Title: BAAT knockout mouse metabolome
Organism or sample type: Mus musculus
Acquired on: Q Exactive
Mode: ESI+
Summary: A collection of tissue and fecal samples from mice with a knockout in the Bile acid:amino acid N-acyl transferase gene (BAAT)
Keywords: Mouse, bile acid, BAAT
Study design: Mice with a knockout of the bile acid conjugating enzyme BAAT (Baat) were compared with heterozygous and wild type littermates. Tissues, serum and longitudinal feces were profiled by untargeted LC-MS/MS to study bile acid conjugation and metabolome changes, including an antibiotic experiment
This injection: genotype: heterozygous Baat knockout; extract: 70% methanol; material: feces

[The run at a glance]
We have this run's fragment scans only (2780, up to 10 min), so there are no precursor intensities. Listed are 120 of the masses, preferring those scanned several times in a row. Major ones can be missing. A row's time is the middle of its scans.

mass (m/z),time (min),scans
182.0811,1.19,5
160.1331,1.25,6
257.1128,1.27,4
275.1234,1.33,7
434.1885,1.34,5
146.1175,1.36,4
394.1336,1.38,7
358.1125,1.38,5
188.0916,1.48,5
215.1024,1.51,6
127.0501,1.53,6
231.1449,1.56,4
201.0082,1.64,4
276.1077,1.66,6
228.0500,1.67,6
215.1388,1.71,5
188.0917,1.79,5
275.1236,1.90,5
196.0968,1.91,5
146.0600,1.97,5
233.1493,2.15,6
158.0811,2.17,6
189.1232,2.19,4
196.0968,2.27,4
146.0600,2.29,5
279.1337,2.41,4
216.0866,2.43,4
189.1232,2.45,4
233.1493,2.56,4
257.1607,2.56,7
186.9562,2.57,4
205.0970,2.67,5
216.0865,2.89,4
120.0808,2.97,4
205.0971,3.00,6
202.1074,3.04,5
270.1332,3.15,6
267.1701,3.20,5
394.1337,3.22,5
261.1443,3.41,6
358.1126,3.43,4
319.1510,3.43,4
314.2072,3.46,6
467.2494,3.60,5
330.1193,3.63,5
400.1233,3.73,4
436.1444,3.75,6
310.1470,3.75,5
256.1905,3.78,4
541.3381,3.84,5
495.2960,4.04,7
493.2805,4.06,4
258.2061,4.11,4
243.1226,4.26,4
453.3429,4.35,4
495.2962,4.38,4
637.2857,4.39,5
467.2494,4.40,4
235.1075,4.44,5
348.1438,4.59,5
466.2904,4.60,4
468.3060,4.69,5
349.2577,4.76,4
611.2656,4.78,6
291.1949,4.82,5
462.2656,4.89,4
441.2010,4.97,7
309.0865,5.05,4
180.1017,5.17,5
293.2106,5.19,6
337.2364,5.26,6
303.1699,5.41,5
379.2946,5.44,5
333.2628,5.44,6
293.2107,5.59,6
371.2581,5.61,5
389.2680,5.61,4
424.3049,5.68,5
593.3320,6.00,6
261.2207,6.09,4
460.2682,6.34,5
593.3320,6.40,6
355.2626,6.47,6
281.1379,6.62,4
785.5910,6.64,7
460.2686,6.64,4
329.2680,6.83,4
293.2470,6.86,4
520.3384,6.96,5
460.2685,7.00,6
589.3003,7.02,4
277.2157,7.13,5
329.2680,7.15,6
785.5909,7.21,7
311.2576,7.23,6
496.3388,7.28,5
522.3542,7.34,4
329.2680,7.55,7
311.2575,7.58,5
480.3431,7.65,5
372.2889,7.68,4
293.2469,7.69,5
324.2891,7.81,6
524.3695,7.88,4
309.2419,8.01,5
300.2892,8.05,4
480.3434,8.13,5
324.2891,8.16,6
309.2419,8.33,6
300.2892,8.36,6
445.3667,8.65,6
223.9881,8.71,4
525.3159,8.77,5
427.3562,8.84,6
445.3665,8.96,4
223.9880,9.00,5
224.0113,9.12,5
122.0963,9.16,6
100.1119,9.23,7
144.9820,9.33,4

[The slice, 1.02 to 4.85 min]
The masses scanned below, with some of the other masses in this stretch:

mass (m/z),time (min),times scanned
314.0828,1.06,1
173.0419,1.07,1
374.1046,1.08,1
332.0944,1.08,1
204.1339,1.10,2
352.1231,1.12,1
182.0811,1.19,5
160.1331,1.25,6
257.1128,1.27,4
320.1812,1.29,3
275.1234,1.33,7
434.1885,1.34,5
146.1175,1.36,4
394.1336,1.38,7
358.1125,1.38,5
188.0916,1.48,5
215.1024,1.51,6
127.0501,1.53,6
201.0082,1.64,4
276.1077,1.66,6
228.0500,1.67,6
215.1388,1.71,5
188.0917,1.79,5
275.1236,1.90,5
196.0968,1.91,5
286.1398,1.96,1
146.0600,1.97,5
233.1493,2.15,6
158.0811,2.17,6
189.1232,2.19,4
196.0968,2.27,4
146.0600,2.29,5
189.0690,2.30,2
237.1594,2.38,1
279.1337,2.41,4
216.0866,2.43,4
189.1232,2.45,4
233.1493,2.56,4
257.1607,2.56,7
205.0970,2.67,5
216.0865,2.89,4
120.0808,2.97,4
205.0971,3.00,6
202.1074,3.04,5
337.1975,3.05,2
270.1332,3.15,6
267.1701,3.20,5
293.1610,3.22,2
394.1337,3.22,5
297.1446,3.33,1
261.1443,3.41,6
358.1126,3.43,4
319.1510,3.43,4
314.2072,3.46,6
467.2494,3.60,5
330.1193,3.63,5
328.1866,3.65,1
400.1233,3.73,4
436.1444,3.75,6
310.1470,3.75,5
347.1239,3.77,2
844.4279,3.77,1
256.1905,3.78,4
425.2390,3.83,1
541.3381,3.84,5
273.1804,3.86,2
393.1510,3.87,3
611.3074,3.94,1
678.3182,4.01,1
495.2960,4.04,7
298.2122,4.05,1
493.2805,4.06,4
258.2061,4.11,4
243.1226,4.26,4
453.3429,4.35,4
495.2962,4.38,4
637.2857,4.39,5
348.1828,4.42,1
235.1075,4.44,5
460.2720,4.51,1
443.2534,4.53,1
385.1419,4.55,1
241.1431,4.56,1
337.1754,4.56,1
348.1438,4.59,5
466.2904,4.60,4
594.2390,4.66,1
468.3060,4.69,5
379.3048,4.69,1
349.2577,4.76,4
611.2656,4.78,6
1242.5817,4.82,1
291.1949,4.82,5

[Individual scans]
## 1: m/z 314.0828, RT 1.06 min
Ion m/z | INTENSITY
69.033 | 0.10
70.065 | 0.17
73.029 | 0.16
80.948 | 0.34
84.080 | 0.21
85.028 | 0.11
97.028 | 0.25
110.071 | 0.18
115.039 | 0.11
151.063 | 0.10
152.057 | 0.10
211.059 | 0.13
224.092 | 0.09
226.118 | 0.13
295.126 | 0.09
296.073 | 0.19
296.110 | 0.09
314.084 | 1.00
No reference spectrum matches. No confident formula. Precursor loses H2O to 296.073. Fragments with one fitting formula: 115.039 C5H7O3+, 110.071 C5H8N3+, 97.028 C5H5O2+, 85.028 C4H5O2+, 84.080 C5H10N+, 73.029 C3H5O2+, 70.065 C4H8N+, 69.033 C4H5O+. Possible markers: 110.071 (histidine immonium), 84.080 (lysine or pipecolate immonium), 70.065 (proline immonium).

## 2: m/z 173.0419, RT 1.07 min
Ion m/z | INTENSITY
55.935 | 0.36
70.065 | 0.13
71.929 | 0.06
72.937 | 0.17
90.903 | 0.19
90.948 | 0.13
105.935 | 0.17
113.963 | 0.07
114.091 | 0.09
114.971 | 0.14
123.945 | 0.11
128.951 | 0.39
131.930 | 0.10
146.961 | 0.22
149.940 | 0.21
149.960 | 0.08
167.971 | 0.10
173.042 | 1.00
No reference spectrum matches. No confident formula.

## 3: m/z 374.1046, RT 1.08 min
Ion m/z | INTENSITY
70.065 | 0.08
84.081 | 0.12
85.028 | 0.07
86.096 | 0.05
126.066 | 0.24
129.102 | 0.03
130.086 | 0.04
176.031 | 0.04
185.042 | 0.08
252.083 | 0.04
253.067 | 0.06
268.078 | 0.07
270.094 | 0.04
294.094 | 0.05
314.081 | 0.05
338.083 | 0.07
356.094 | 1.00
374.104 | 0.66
C13H21NNaO10+; most likely C13H21NO10 as [M+Na]+. No structure assigned. Likely class: Organooxygen compounds.
Peak formulas, by exact mass: 374.104: precursor | 356.094: C13H19NNaO9+ (H2O lost) | 294.094: C12H17NNaO6+ (CH4O4 lost) | 268.078: C10H15NNaO6+ (C3H6O4 lost) | 253.067: C10H14NaO6+ (C3H7NO4 lost) | 252.083: C10H15NNaO5+ (C3H6O5 lost) | 185.042: C6H10NaO5+ (C7H11NO5 lost) | 176.031: C7H7NNaO3+ (C6H14O7 lost) | 130.086: C6H12NO2+ | 86.096: C5H12N+ | 85.028: C4H5O2+ | 84.081: C5H10N+ | 70.065: C4H8N+
Candidates for C13H21NO10 [M+Na]+, with the chance of each: N-Acetyl-9-O-acetylneuraminic acid, CC(=O)NC1C(O)CC(O)(C(=O)O)OC1C(O)C(O)COC(C)=O (0.27) | CC(=O)NC1C(C(O)C(O)CO)OC(O)(C(=O)O)CC1(O)C(C)=O (0.12) | CC(=O)NC1C(O)CC(O)(C(=O)O)OC1C(O)C(O)C(O)C(C)=O (0.09) | CC(=O)NC1C(O)CC(O)(C(=O)O)OC1C(O)C(CO)OC(C)=O (0.07) | CC(=O)N(C(C)=O)C1C(O)CC(O)(C(=O)O)OC1C(O)C(O)CO (0.06) | something else (0.39)

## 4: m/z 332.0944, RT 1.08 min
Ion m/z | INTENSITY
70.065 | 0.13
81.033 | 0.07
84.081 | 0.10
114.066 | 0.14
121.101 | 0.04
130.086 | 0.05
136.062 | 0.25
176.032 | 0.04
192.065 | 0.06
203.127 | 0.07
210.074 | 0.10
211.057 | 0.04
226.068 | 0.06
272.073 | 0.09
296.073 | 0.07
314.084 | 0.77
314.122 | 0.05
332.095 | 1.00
Likely N-acetylneuraminate, CC(=O)NC1C(O)CC(O)(C(=O)O)OC1C(O)C(O)CO or a close isomer (C11H19NO9, [M+Na]+).
Peak formulas, by exact mass: 332.095: precursor | 314.084: C11H17NNaO8+ (H2O lost) | 272.073: C9H15NNaO7+ (C2H4O2 lost) | 226.068: C8H13NNaO5+ (C3H6O4 lost) | 211.057: C8H12NaO5+ (C3H7NO4 lost) | 210.074: C8H13NNaO4+ (C3H6O5 lost) | 192.065: C10H10NO3+ | 130.086: C6H12NO2+ | 121.101: C9H13+ | 84.081: C5H10N+ | 81.033: C5H5O+ | 70.065: C4H8N+
Candidates for C11H19NO9 [M+Na]+, with the chance of each: N-acetylneuraminate, CC(=O)NC1C(O)CC(O)(C(=O)O)OC1C(O)C(O)CO (0.34) | CC(=O)N(O)C1C(O)CC(O)(C(=O)O)OC1CC(O)CO (0.09) | Aceneuramic acid, CC(=O)NC(C(O)CC(=O)C(=O)O)C(O)C(O)C(O)CO (0.07) | CC(=O)NC1CC(O)(C(=O)O)OC(C(O)C(O)CO)C1O (0.05) | CC(=O)NC1C(O)CC(O)(C(=O)O)OC(CO)C(O)C1O (0.05) | something else (0.40)

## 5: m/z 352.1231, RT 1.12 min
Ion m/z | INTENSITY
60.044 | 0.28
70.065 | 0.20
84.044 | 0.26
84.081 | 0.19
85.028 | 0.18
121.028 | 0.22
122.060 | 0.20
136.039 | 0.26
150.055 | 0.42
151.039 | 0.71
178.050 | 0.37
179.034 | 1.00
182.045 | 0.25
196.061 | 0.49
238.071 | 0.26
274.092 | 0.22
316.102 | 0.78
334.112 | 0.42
Comes out with scan 3, and together they fit one molecule, C13H21NO10, as [M+Na]+ there and [M+H]+ here. Tentatively N-Acetyl-9-O-acetylneuraminic acid, CC(=O)NC1C(O)CC(O)(C(=O)O)OC1C(O)C(O)COC(C)=O or a related isomer (C13H21NO10, [M+H]+). Likely class: Organooxygen compounds.
Peak formulas, by exact mass: 334.112: C13H20NO9+ (H2O lost) | 316.102: C13H18NO8+ (2 H2O lost) | 274.092: C11H16NO7+ (C2H6O3 lost) | 238.071: C11H12NO5+ | 182.045: C8H8NO4+ | 179.034: C9H7O4+ | 178.050: C9H8NO3+ | 151.039: C8H7O3+ | 150.055: C8H8NO2+ | 136.039: C7H6NO2+ | 122.060: C7H8NO+ | 121.028: C7H5O2+ | 85.028: C4H5O2+ | 84.081: C5H10N+ | 84.044: C4H6NO+ | 70.065: C4H8N+ | 60.044: C2H6NO+
Candidates for C13H21NO10 [M+H]+, with the chance of each: N-Acetyl-9-O-acetylneuraminic acid, CC(=O)NC1C(O)CC(O)(C(=O)O)OC1C(O)C(O)COC(C)=O (0.31) | 7-O-Acetyl-N-acetylneuraminic acid, CC(=O)NC1C(O)CC(O)(C(=O)O)OC1C(OC(C)=O)C(O)CO (0.07) | CC(=O)OCC(O)C(O)C1OC(O)(C(=O)O)CC(O)(C(C)=O)C1N (0.04) | CC(=O)NC1C(OC(C)=O)CC(O)(C(=O)O)OC1C(O)C(O)CO (0.04) | something else (0.54)

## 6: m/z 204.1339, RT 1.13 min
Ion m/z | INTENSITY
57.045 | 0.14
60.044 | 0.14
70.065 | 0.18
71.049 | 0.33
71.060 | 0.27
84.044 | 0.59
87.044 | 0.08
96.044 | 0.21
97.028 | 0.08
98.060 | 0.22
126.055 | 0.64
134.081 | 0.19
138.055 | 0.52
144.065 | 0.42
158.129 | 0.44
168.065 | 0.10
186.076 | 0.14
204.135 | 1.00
C8H18N3O3+; most likely C8H17N3O3 as [M+H]+. No structure assigned.
Peak formulas, by exact mass: 204.135: precursor | 158.129: C7H16N3O+ (CH2O2 lost) | 144.065: C6H10NO3+ (C2H8N2 lost) | 134.081: C5H12NO3+ (C3H6N2 lost) | 126.055: C6H8NO2+ | 98.060: C5H8NO+ (C3H10N2O2 lost) | 97.028: C5H5O2+ | 96.044: C5H6NO+ | 87.044: C4H7O2+ (C4H11N3O lost) | 84.044: C4H6NO+ (C4H12N2O2 lost) | 71.060: C3H7N2+ (C5H11NO3 lost) | 71.049: C4H7O+ (C4H11N3O2 lost) | 70.065: C4H8N+ (C4H10N2O3 lost) | 60.044: C2H6NO+ (C6H12N2O2 lost) | 57.045: C2H5N2+ (C6H13NO3 lost)
Candidates for C8H17N3O3 [M+H]+, with the chance of each: CN=C(NC)NCCCC(O)C(=O)O (in silico) (0.15) | something else (0.85)

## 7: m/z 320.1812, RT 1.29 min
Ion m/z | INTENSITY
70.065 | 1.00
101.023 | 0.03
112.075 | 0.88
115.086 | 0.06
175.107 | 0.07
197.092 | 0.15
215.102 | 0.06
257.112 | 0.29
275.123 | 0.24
C13H26N3O6+; most likely C13H25N3O6 as [M+H]+. No structure assigned. This scan alone may not settle the call.
Peak formulas, by exact mass: 275.123: C11H19N2O6+ (C2H7N lost) | 257.112: C11H17N2O5+ | 215.102: C9H15N2O4+ (C4H11NO2 lost) | 175.107: C7H15N2O3+ (C6H11NO3 lost) | 115.086: C5H11N2O+ | 112.075: C6H10NO+ | 70.065: C4H8N+

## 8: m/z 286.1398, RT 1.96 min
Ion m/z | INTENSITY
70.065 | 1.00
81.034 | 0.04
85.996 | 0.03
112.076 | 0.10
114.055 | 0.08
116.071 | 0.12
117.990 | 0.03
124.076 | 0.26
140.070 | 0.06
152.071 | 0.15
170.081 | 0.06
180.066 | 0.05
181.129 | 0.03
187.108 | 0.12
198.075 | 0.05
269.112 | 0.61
Best ion formula, uncertain: C12H20N3O5+.
Peak formulas, by exact mass: 269.112: C12H17N2O5+ (NH3 lost) | 198.075: C9H12NO4+ (C3H8N2O lost) | 187.108: C8H15N2O3+ (C4H5NO2 lost) | 180.066: C9H10NO3+ (C3H10N2O2 lost) | 170.081: C8H12NO3+ (C4H8N2O2 lost) | 152.071: C8H10NO2+ (C4H10N2O3 lost) | 140.070: C7H10NO2+ (C5H10N2O3 lost) | 124.076: C7H10NO+ (C5H10N2O4 lost) | 116.071: C5H10NO2+ (C7H10N2O3 lost) | 114.055: C5H8NO2+ (C7H12N2O3 lost) | 112.076: C6H10NO+ (C6H10N2O4 lost) | 81.034: C5H5O+ | 70.065: C4H8N+

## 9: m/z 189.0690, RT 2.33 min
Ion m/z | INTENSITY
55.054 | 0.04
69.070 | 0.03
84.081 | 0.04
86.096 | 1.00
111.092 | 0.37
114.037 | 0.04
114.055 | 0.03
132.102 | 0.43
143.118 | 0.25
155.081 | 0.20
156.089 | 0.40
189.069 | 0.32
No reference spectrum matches. No confident formula. Precursor loses H2S to 155.081. Fragments with one fitting formula: 155.081 C7H11N2O2+, 111.092 C6H11N2+, 86.096 C5H12N+. Possible markers: 86.096 (leucine or isoleucine immonium).

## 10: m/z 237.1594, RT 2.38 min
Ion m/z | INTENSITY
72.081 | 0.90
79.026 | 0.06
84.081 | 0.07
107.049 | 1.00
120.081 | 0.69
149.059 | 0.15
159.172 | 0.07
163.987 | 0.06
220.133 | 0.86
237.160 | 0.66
[M+H]+ of C13H20N2O2; best candidate, uncertain: N-(4-aminobutyl)-3-(4-hydroxyphenyl)propanimidic acid, NCCCCNC(=O)CCc1ccc(O)cc1.
Peak formulas, by exact mass: 237.160: precursor | 220.133: C13H18NO2+ (NH3 lost) | 149.059: C9H9O2+ (C4H12N2 lost) | 120.081: C8H10N+ (C5H11NO2 lost) | 107.049: C7H7O+ (C6H14N2O lost) | 84.081: C5H10N+ (C8H11NO2 lost) | 72.081: C4H10N+ (C9H11NO2 lost)
Candidates for C13H20N2O2 [M+H]+, with the chance of each: N-(4-aminobutyl)-3-(4-hydroxyphenyl)propanimidic acid, NCCCCNC(=O)CCc1ccc(O)cc1 (0.65) | N-(4-aminobutyl)-3-(2-hydroxyphenyl)propanamide, NCCCCNC(=O)CCc1ccccc1O (0.03) | something else (0.32)

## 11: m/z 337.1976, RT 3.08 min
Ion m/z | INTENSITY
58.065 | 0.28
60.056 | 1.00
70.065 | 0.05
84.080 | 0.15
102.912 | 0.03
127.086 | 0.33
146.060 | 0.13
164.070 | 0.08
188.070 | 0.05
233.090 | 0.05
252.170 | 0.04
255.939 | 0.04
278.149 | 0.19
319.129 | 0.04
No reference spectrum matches. Candidate ion formulas, none certain: C15H25N6O3+, score 0.30. Fragments with one fitting formula: 127.086 C6H11N2O+, 84.080 C5H10N+, 70.065 C4H8N+, 58.065 C3H8N+. Possible markers: 84.080 (lysine or pipecolate immonium).

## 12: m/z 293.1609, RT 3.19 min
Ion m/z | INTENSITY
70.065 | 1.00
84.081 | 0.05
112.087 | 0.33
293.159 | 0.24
Best ion formula, uncertain: C14H21N4O3+.
Peak formulas, by exact mass: 293.159: precursor | 112.087: C5H10N3+ (C9H11NO3 lost) | 84.081: C5H10N+ | 70.065: C4H8N+

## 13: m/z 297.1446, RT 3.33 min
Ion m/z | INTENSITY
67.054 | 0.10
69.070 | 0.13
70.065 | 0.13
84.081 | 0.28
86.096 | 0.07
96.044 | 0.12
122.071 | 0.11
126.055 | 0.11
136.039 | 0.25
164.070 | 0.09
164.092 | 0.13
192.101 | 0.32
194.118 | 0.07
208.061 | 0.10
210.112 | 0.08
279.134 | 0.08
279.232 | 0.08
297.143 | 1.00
C14H21N2O5+; most likely C14H20N2O5 as [M+H]+. No structure assigned. Likely class: Carboxylic acids and derivatives. This scan alone may not settle the call.
Peak formulas, by exact mass: 297.143: precursor | 279.134: C14H19N2O4+ (H2O lost) | 210.112: C11H16NO3+ (C3H5NO2 lost) | 208.061: C10H10NO4+ (C4H11NO lost) | 194.118: C11H16NO2+ (C3H5NO3 lost) | 192.101: C11H14NO2+ (C3H7NO3 lost) | 164.092: C6H14NO4+ (C8H7NO lost) | 164.070: C9H10NO2+ (C5H11NO3 lost) | 136.039: C7H6NO2+ (C7H15NO3 lost) | 126.055: C6H8NO2+ (C8H13NO3 lost) | 96.044: C5H6NO+ | 86.096: C5H12N+ | 84.081: C5H10N+ | 70.065: C4H8N+ | 69.070: C5H9+ | 67.054: C5H7+
Candidates for C14H20N2O5 [M+H]+, with the chance of each: CC(=O)NC(CCCCn1cc(O)c(=O)cc1C)C(=O)O (in silico) (0.06) | CC(=O)NC(CCCCn1ccc(=O)c(O)c1C)C(=O)O (in silico) (0.04) | CC(=O)NC(CCCCNCC(=O)c1ccco1)C(=O)O (in silico) (0.03) | something else (0.87)

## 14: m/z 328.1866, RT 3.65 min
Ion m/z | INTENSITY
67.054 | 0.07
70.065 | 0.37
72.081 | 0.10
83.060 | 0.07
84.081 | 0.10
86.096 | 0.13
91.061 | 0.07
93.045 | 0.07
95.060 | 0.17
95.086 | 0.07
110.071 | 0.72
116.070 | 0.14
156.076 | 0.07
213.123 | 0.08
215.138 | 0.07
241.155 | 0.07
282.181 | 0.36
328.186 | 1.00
Best ion formula, uncertain: C15H26N3O5+. Another ion of the same compound would help confirm this.
Peak formulas, by exact mass: 328.186: precursor | 282.181: C14H24N3O3+ (CH2O2 lost) | 241.155: C12H21N2O3+ (C3H5NO2 lost) | 215.138: C10H19N2O3+ (C5H7NO2 lost) | 213.123: C10H17N2O3+ (C5H9NO2 lost) | 156.076: C6H10N3O2+ (C9H16O3 lost) | 116.070: C5H10NO2+ | 110.071: C5H8N3+ | 95.086: C7H11+ | 95.060: C5H7N2+ | 93.045: C5H5N2+ | 86.096: C5H12N+ | 84.081: C5H10N+ | 83.060: C4H7N2+ | 72.081: C4H10N+ | 70.065: C4H8N+ | 67.054: C5H7+

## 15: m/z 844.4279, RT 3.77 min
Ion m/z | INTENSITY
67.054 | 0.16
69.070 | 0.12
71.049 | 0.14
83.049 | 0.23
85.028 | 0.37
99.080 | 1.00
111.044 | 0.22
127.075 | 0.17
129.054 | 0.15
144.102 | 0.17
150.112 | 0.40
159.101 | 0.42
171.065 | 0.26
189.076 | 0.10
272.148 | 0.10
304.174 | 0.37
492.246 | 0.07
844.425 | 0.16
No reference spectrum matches. No confident formula. Fragments with one fitting formula: 159.101 C8H15O3+, 150.112 C6H16NO3+, 144.102 C7H14NO2+, 129.054 C6H9O3+, 127.075 C7H11O2+, 111.044 C6H7O2+, 99.080 C6H11O+, 85.028 C4H5O2+, 83.049 C5H7O+, 71.049 C4H7O+, 69.070 C5H9+, 67.054 C5H7+.

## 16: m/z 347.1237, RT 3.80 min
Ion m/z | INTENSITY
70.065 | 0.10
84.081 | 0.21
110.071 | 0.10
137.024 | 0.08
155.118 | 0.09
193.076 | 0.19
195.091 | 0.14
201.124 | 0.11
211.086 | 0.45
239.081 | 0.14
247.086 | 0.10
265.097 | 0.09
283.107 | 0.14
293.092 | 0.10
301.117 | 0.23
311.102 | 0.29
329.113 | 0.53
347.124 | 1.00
C17H19N2O6+; most likely C17H18N2O6 as [M+H]+. No structure assigned.
Peak formulas, by exact mass: 347.124: precursor | 329.113: C17H17N2O5+ (H2O lost) | 311.102: C17H15N2O4+ (2 H2O lost) | 301.117: C16H17N2O4+ (CH2O2 lost) | 293.092: C17H13N2O3+ (3 H2O lost) | 283.107: C16H15N2O3+ (CH2O2 + H2O lost) | 265.097: C16H13N2O2+ | 247.086: C16H11N2O+ | 239.081: C14H11N2O2+ (C3H8O4 lost) | 211.086: C13H11N2O+ (C4H8O5 lost) | 195.091: C13H11N2+ (C4H8O6 lost) | 193.076: C13H9N2+ (C4H10O6 lost) | 137.024: C7H5O3+ | 84.081: C5H10N+ | 70.065: C4H8N+
Candidates for C17H18N2O6 [M+H]+, with the chance of each: O=C(O)c1cc2c([nH]c3ccccc32)c(C(O)CC(O)C(O)CO)n1 (in silico) (0.18) | something else (0.82)

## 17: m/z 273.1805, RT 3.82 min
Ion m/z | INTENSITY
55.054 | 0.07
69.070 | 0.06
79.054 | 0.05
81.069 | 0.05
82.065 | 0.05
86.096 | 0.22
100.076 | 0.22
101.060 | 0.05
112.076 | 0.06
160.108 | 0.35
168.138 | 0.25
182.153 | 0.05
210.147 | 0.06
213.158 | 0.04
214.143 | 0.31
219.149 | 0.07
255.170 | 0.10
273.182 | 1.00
Best ion formula, uncertain: C13H25N2O4+.
Peak formulas, by exact mass: 273.182: precursor | 255.170: C13H23N2O3+ (H2O lost) | 219.149: C13H19N2O+ (3 H2O lost) | 214.143: C11H20NO3+ (C2H5NO lost) | 168.138: C10H18NO+ (C3H7NO3 lost) | 112.076: C6H10NO+ (C7H15NO3 lost) | 101.060: C5H9O2+ (C8H16N2O2 lost) | 100.076: C5H10NO+ (C8H15NO3 lost) | 86.096: C5H12N+ (C8H13NO4 lost) | 82.065: C5H8N+ (C8H17NO4 lost) | 81.069: C6H9+ (C7H16N2O4 lost) | 79.054: C6H7+ (C7H18N2O4 lost) | 69.070: C5H9+ | 55.054: C4H7+

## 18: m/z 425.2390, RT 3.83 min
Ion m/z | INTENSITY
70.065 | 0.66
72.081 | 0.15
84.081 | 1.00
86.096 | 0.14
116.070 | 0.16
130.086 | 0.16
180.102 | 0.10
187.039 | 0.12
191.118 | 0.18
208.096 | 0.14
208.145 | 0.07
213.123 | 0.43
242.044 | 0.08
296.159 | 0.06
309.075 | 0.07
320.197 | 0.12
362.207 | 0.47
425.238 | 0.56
Best ion formula, uncertain: C20H33N4O6+.
Peak formulas, by exact mass: 425.238: precursor | 362.207: C19H28N3O4+ (CH5NO2 lost) | 320.197: C17H26N3O3+ (C3H7NO3 lost) | 296.159: C14H22N3O4+ (C6H11NO2 lost) | 213.123: C10H17N2O3+ | 208.145: C11H18N3O+ | 208.096: C11H14NO3+ | 191.118: C11H15N2O+ | 187.039: C11H7O3+ | 180.102: C10H14NO2+ | 130.086: C6H12NO2+ | 116.070: C5H10NO2+ | 86.096: C5H12N+ | 84.081: C5H10N+ | 72.081: C4H10N+ | 70.065: C4H8N+

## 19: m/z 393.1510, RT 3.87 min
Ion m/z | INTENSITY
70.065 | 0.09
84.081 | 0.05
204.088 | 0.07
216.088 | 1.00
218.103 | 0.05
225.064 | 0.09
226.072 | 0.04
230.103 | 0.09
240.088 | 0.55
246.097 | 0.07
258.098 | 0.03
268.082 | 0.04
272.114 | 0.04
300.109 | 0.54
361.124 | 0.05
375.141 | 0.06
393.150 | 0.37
[M+H]+ of C16H20N6O6; best candidate, uncertain: COC(=O)NC(C(=O)OC)C(O)Cc1c(C)nc2n(C)c3nc[nH]c3c(=O)n12. Likely class: Carboxylic acids and derivatives.
Peak formulas, by exact mass: 393.150: precursor | 375.141: C16H19N6O5+ (H2O lost) | 361.124: C15H17N6O5+ (CH4O lost) | 300.109: C14H14N5O3+ (C2H7NO3 lost) | 272.114: C13H14N5O2+ (C3H7NO4 lost) | 240.088: C12H10N5O+ (C4H11NO5 lost) | 230.103: C11H12N5O+ (C5H9NO5 lost) | 216.088: C10H10N5O+ (C6H11NO5 lost) | 204.088: C9H10N5O+ (C7H11NO5 lost) | 84.081: C5H10N+ | 70.065: C4H8N+
Candidates for C16H20N6O6 [M+H]+, with the chance of each: COC(=O)NC(C(=O)OC)C(O)Cc1c(C)nc2n(C)c3nc[nH]c3c(=O)n12 (0.65) | COC(=O)NC(CC(O)c1c(C)nc2n(C)c3nc[nH]c3c(=O)n12)C(=O)OC (in silico) (0.03) | something else (0.32)

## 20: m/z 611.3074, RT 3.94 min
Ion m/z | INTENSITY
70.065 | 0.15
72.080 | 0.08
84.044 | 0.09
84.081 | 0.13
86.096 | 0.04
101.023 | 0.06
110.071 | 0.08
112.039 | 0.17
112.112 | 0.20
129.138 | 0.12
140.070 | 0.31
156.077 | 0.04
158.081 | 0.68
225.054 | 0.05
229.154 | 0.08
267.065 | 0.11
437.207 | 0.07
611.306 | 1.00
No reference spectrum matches. No confident formula. Fragments with one fitting formula: 158.081 C7H12NO3+, 156.077 C6H10N3O2+, 140.070 C7H10NO2+, 129.138 C7H17N2+, 112.112 C7H14N+, 112.039 C5H6NO2+, 110.071 C5H8N3+, 101.023 C4H5O3+, 86.096 C5H12N+, 84.081 C5H10N+, 84.044 C4H6NO+, 72.080 C4H10N+, 70.065 C4H8N+. Possible markers: 84.081 (lysine or pipecolate immonium), 70.065 (proline immonium).

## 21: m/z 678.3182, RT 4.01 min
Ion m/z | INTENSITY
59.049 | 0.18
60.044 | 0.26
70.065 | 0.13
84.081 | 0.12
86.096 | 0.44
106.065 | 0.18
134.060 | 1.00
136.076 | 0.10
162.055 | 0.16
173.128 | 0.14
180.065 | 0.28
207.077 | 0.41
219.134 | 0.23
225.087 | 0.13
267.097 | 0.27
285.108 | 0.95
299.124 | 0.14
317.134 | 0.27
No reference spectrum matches. No confident formula. Fragments with one fitting formula: 136.076 C8H10NO+, 106.065 C7H8N+, 86.096 C5H12N+, 84.081 C5H10N+, 70.065 C4H8N+, 60.044 C2H6NO+, 59.049 C3H7O+. Possible markers: 86.096 (leucine or isoleucine immonium).

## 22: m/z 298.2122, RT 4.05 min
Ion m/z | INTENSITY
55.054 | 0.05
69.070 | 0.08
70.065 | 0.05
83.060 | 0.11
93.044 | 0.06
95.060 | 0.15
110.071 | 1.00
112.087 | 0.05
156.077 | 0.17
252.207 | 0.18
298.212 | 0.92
C15H28N3O3+; most likely C15H27N3O3 as [M+H]+. No structure assigned. Likely class: Carboxylic acids and derivatives.
Peak formulas, by exact mass: 298.212: precursor | 252.207: C14H26N3O+ (CH2O2 lost) | 156.077: C6H10N3O2+ (C9H18O lost) | 112.087: C5H10N3+ (C10H18O3 lost) | 110.071: C5H8N3+ (C10H20O3 lost) | 95.060: C5H7N2+ | 93.044: C5H5N2+ | 83.060: C4H7N2+ | 70.065: C4H8N+ | 69.070: C5H9+ | 55.054: C4H7+

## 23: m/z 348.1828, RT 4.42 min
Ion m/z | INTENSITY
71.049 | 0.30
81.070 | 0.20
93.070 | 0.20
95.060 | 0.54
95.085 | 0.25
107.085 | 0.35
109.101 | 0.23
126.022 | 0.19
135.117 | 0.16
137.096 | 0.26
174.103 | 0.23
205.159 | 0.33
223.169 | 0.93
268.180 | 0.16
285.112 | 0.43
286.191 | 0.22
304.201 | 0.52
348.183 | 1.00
C16H30NO5S+; most likely C16H29NO5S as [M+H]+. No structure assigned. This scan alone may not settle the call.
Peak formulas, by exact mass: 348.183: precursor | 223.169: C14H23O2+ (C2H7NO3S lost) | 205.159: C14H21O+ | 137.096: C9H13O+ | 135.117: C10H15+ | 126.022: C2H8NO3S+ | 109.101: C8H13+ | 107.085: C8H11+ | 95.085: C7H11+ | 93.070: C7H9+ | 81.070: C6H9+ | 71.049: C4H7O+

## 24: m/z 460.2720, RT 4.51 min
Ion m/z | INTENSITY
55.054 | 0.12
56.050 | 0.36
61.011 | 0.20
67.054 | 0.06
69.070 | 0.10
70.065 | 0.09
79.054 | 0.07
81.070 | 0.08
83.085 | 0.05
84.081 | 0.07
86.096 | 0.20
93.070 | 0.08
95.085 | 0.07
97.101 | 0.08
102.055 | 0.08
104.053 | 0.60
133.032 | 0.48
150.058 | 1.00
C23H42NO6S+; most likely C23H41NO6S as [M+H]+. No structure assigned. Likely class: Carboxylic acids and derivatives.
Peak formulas, by exact mass: 150.058: C5H12NO2S+ | 133.032: C5H9O2S+ | 104.053: C4H10NS+ | 102.055: C4H8NO2+ | 97.101: C7H13+ | 95.085: C7H11+ | 93.070: C7H9+ | 86.096: C5H12N+ | 84.081: C5H10N+ | 83.085: C6H11+ | 81.070: C6H9+ | 79.054: C6H7+ | 70.065: C4H8N+ | 69.070: C5H9+ | 67.054: C5H7+ | 61.011: C2H5S+ | 56.050: C3H6N+ | 55.054: C4H7+

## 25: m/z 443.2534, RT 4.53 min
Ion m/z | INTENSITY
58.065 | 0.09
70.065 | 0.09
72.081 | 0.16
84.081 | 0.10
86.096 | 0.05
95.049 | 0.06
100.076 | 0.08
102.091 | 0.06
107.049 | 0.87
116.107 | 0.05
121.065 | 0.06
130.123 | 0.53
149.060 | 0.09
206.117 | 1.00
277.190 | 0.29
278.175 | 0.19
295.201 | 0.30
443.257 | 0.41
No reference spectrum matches. Candidate ion formulas, none certain: C25H35N2O5+, score 0.70. If C25H35N2O5+: assigned product ions: 295.201 C16H27N2O3+, 278.175 C16H24NO3+, 277.190 C16H25N2O2+, 206.117 C12H16NO2+, 149.060 C9H9O2+, 130.123 C7H16NO+, 121.065 C8H9O+, 116.107 C6H14NO+, 107.049 C7H7O+, 102.091 C5H12NO+, 100.076 C5H10NO+, 95.049 C6H7O+, 86.096 C5H12N+, 84.081 C5H10N+, 72.081 C4H10N+, 70.065 C4H8N+, 58.065 C3H8N+.

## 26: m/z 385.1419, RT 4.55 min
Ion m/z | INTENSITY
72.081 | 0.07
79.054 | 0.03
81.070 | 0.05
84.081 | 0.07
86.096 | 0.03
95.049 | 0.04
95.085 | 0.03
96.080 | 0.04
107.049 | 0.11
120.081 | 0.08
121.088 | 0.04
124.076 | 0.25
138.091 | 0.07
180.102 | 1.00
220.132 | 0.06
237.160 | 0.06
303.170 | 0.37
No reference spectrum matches. Candidate ion formulas, none certain: C17H25N2O6S+, score 0.55. The first would be C17H24N2O6S as [M+H]+. If C17H25N2O6S+: assigned ions: 303.170 C17H23N2O3+, 237.160 C13H21N2O2+, 220.132 C13H18NO2+, 180.102 C10H14NO2+, 138.091 C8H12NO+, 124.076 C7H10NO+, 120.081 C8H10N+, 107.049 C7H7O+, 84.081 C5H10N+, 81.070 C6H9+, 72.081 C4H10N+.

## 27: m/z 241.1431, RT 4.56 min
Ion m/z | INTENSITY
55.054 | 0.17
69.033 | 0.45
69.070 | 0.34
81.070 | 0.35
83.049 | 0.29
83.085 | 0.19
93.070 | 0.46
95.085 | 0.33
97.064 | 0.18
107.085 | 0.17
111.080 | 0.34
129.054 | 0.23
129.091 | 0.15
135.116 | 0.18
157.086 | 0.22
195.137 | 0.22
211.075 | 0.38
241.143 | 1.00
C13H21O4+; most likely C13H20O4 as [M+H]+. No structure assigned.
Peak formulas, by exact mass: 241.143: precursor | 195.137: C12H19O2+ (CH2O2 lost) | 157.086: C8H13O3+ (C5H8O lost) | 135.116: C10H15+ (C3H6O4 lost) | 129.091: C7H13O2+ (C6H8O2 lost) | 129.054: C6H9O3+ (C7H12O lost) | 111.080: C7H11O+ (C6H10O3 lost) | 107.085: C8H11+ (C5H10O4 lost) | 97.064: C6H9O+ (C7H12O3 lost) | 95.085: C7H11+ (C6H10O4 lost) | 93.070: C7H9+ (C6H12O4 lost) | 83.085: C6H11+ (C7H10O4 lost) | 83.049: C5H7O+ (C8H14O3 lost) | 81.070: C6H9+ (C7H12O4 lost) | 69.070: C5H9+ (C8H12O4 lost) | 69.033: C4H5O+ (C9H16O3 lost) | 55.054: C4H7+ (C9H14O4 lost)

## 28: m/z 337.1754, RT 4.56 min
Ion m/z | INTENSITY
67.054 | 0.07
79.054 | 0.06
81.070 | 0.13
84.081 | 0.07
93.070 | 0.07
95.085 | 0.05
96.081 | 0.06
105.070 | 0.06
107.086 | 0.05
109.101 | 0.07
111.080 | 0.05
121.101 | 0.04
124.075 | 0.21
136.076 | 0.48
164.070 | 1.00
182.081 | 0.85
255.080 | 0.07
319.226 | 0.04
Best ion formula, uncertain: C17H25N2O5+. Another ion of the same compound would help confirm this.
Peak formulas, by exact mass: 182.081: C9H12NO3+ (C8H13NO2 lost) | 164.070: C9H10NO2+ (C8H15NO3 lost) | 136.076: C8H10NO+ | 124.075: C7H10NO+ | 121.101: C9H13+ | 111.080: C7H11O+ | 109.101: C8H13+ | 107.086: C8H11+ | 105.070: C8H9+ | 96.081: C6H10N+ | 95.085: C7H11+ | 93.070: C7H9+ | 84.081: C5H10N+ | 81.070: C6H9+ | 79.054: C6H7+ | 67.054: C5H7+

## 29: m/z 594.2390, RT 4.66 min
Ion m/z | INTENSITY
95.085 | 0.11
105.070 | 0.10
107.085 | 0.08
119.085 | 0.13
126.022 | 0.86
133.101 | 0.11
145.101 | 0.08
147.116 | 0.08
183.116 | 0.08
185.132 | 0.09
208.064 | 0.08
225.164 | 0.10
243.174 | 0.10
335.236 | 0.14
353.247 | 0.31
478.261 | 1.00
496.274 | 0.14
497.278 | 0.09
C26H44NO10S2+; most likely C26H43NO10S2 as [M+H]+. No structure assigned. Likely class: Steroids and steroid derivatives.
Peak formulas, by exact mass: 353.247: C24H33O2+ | 335.236: C24H31O+ | 243.174: C17H23O+ | 225.164: C17H21+ | 208.064: C7H14NO4S+ | 185.132: C14H17+ | 183.116: C14H15+ | 147.116: C11H15+ | 145.101: C11H13+ | 133.101: C10H13+ | 126.022: C2H8NO3S+ | 119.085: C9H11+ | 107.085: C8H11+ | 105.070: C8H9+ | 95.085: C7H11+
Candidates for C26H43NO10S2 [M+H]+, with the chance of each: CC(CCC(=O)NCCS(=O)(=O)O)C1CCC2C3C(OS(=O)(=O)O)CC4CC(=O)CCC4(C)C3CC(O)C12C (in silico) (0.08) | CC(CCC(=O)NCCS(=O)(=O)O)C1CCC2C3C(O)C=C4CC(OS(=O)(=O)O)CCC4(C)C3CC(O)C12C (0.07) | CC(CCC(=O)NCCS(=O)(=O)O)C1CCC2C3C(O)CC4CC(=O)CCC4(C)C3CC(OS(=O)(=O)O)C12C (in silico) (0.06) | something else (0.79)

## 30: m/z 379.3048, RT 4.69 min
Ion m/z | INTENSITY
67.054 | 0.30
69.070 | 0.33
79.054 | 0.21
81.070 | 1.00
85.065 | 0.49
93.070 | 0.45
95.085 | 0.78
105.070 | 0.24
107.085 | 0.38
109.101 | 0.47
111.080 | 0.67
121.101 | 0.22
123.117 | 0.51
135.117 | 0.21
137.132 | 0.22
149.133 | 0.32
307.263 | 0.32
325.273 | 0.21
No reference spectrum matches. No confident formula. Precursor loses 3 H2O to 325.273. Fragments with one fitting formula: 149.133 C11H17+, 137.132 C10H17+, 135.117 C10H15+, 123.117 C9H15+, 121.101 C9H13+, 111.080 C7H11O+, 109.101 C8H13+, 107.085 C8H11+, 105.070 C8H9+, 95.085 C7H11+, 93.070 C7H9+, 85.065 C5H9O+, 81.070 C6H9+, 79.054 C6H7+, 69.070 C5H9+, 67.054 C5H7+.

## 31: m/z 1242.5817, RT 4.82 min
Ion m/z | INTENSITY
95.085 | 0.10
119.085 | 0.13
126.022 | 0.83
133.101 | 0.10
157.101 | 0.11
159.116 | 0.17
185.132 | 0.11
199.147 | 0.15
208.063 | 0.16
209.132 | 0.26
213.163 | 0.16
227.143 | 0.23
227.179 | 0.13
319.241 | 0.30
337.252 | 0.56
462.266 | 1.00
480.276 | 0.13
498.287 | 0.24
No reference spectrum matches. No confident formula. Fragments with one fitting formula: 159.116 C12H15+, 157.101 C12H13+, 133.101 C10H13+, 119.085 C9H11+, 95.085 C7H11+.

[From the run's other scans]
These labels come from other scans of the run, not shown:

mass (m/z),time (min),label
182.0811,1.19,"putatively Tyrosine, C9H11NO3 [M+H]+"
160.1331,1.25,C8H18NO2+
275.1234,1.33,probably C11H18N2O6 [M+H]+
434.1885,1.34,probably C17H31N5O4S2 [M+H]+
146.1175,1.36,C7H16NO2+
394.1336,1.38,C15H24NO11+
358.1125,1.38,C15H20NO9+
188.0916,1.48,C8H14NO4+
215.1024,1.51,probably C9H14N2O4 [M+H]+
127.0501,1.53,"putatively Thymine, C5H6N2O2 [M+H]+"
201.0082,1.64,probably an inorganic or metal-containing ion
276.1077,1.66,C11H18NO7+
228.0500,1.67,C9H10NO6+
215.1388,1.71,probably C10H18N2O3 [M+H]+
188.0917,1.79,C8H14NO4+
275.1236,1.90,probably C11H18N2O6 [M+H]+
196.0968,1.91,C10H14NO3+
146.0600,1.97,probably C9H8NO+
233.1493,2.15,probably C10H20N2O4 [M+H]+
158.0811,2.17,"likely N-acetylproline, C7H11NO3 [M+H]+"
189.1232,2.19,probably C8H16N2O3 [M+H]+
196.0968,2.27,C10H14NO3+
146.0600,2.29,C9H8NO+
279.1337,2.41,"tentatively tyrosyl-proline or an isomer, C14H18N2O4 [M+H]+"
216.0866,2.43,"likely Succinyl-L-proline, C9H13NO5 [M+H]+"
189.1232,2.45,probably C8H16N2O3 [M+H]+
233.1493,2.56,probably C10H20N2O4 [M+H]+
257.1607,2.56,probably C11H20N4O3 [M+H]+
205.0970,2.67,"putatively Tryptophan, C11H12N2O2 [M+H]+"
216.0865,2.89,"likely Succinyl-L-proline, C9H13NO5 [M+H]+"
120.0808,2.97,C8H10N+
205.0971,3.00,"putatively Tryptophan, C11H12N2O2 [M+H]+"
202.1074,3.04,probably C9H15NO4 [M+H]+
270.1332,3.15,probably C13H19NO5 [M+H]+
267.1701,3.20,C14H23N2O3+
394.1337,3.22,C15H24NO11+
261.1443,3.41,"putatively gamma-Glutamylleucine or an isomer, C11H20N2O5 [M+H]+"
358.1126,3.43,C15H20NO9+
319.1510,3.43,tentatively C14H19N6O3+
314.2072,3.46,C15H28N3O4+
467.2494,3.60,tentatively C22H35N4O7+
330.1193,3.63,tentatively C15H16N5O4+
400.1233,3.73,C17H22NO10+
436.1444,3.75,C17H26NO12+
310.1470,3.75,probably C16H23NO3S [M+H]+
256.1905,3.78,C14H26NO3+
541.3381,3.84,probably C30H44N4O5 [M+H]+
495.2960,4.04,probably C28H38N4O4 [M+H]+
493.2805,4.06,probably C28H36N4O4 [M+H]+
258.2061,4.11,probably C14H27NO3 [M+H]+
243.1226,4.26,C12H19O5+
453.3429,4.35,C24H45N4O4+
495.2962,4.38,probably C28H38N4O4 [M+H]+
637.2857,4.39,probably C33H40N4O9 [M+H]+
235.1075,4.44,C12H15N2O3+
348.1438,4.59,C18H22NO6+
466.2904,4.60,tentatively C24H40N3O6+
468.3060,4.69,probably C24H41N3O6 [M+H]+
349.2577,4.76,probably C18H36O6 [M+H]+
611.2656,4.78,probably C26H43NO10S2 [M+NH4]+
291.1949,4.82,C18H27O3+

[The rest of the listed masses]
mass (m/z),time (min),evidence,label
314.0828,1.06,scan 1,unassigned
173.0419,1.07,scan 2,unassigned
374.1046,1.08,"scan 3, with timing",probably [M+Na]+ of the molecule that gives 352.1231 (tentatively N-Acetyl-9-O-acetylneuraminic acid or an isomer)
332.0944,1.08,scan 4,"likely N-acetylneuraminate or an isomer, C11H19NO9 [M+Na]+"
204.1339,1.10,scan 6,probably C8H17N3O3 [M+H]+
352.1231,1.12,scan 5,"tentatively N-Acetyl-9-O-acetylneuraminic acid or an isomer, C13H21NO10 [M+H]+"
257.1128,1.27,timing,probably [M+H-H2O]+ of the molecule that gives 275.1234 (C11H18N2O6)
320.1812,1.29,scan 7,probably C13H25N3O6 [M+H]+
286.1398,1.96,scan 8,tentatively C12H20N3O5+
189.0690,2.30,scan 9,unassigned
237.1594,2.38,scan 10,"tentatively N-(4-aminobutyl)-3-(4-hydroxyphenyl)propanimidic acid, C13H20N2O2 [M+H]+"
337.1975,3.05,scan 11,unassigned
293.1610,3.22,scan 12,tentatively C14H21N4O3+
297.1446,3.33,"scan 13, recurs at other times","probably C14H20N2O5 [M+H]+ (perhaps background, or a peak's tail)"
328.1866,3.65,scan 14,tentatively C15H26N3O5+
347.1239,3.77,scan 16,probably C17H18N2O6 [M+H]+
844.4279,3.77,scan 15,unassigned
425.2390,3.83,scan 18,tentatively C20H33N4O6+
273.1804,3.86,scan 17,tentatively C13H25N2O4+
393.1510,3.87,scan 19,"tentatively COC(=O)NC(C(=O)OC)C(O)Cc1c(C)nc2n(C)c3nc[nH]c3c(=O)n12, C16H20N6O6 [M+H]+"
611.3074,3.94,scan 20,unassigned
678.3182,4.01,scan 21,unassigned
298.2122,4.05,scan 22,probably C15H27N3O3 [M+H]+
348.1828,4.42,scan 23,probably C16H29NO5S [M+H]+
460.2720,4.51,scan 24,probably C23H41NO6S [M+H]+
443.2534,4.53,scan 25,unassigned
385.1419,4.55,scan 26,unassigned
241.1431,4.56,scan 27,probably C13H20O4 [M+H]+
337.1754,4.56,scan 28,tentatively C17H25N2O5+
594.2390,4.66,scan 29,probably C26H43NO10S2 [M+H]+
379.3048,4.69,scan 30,unassigned
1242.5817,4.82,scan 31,unassigned

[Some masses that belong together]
- At 1.12 min, 2 masses probably come from one molecule, tentatively N-Acetyl-9-O-acetylneuraminic acid or an isomer (C13H21NO10): 352.1231 [M+H]+ and 374.1046 [M+Na]+.
- At 1.33 min, 2 masses probably come from one molecule, C11H18N2O6: 275.1234 [M+H]+ and 257.1128 [M+H-H2O]+.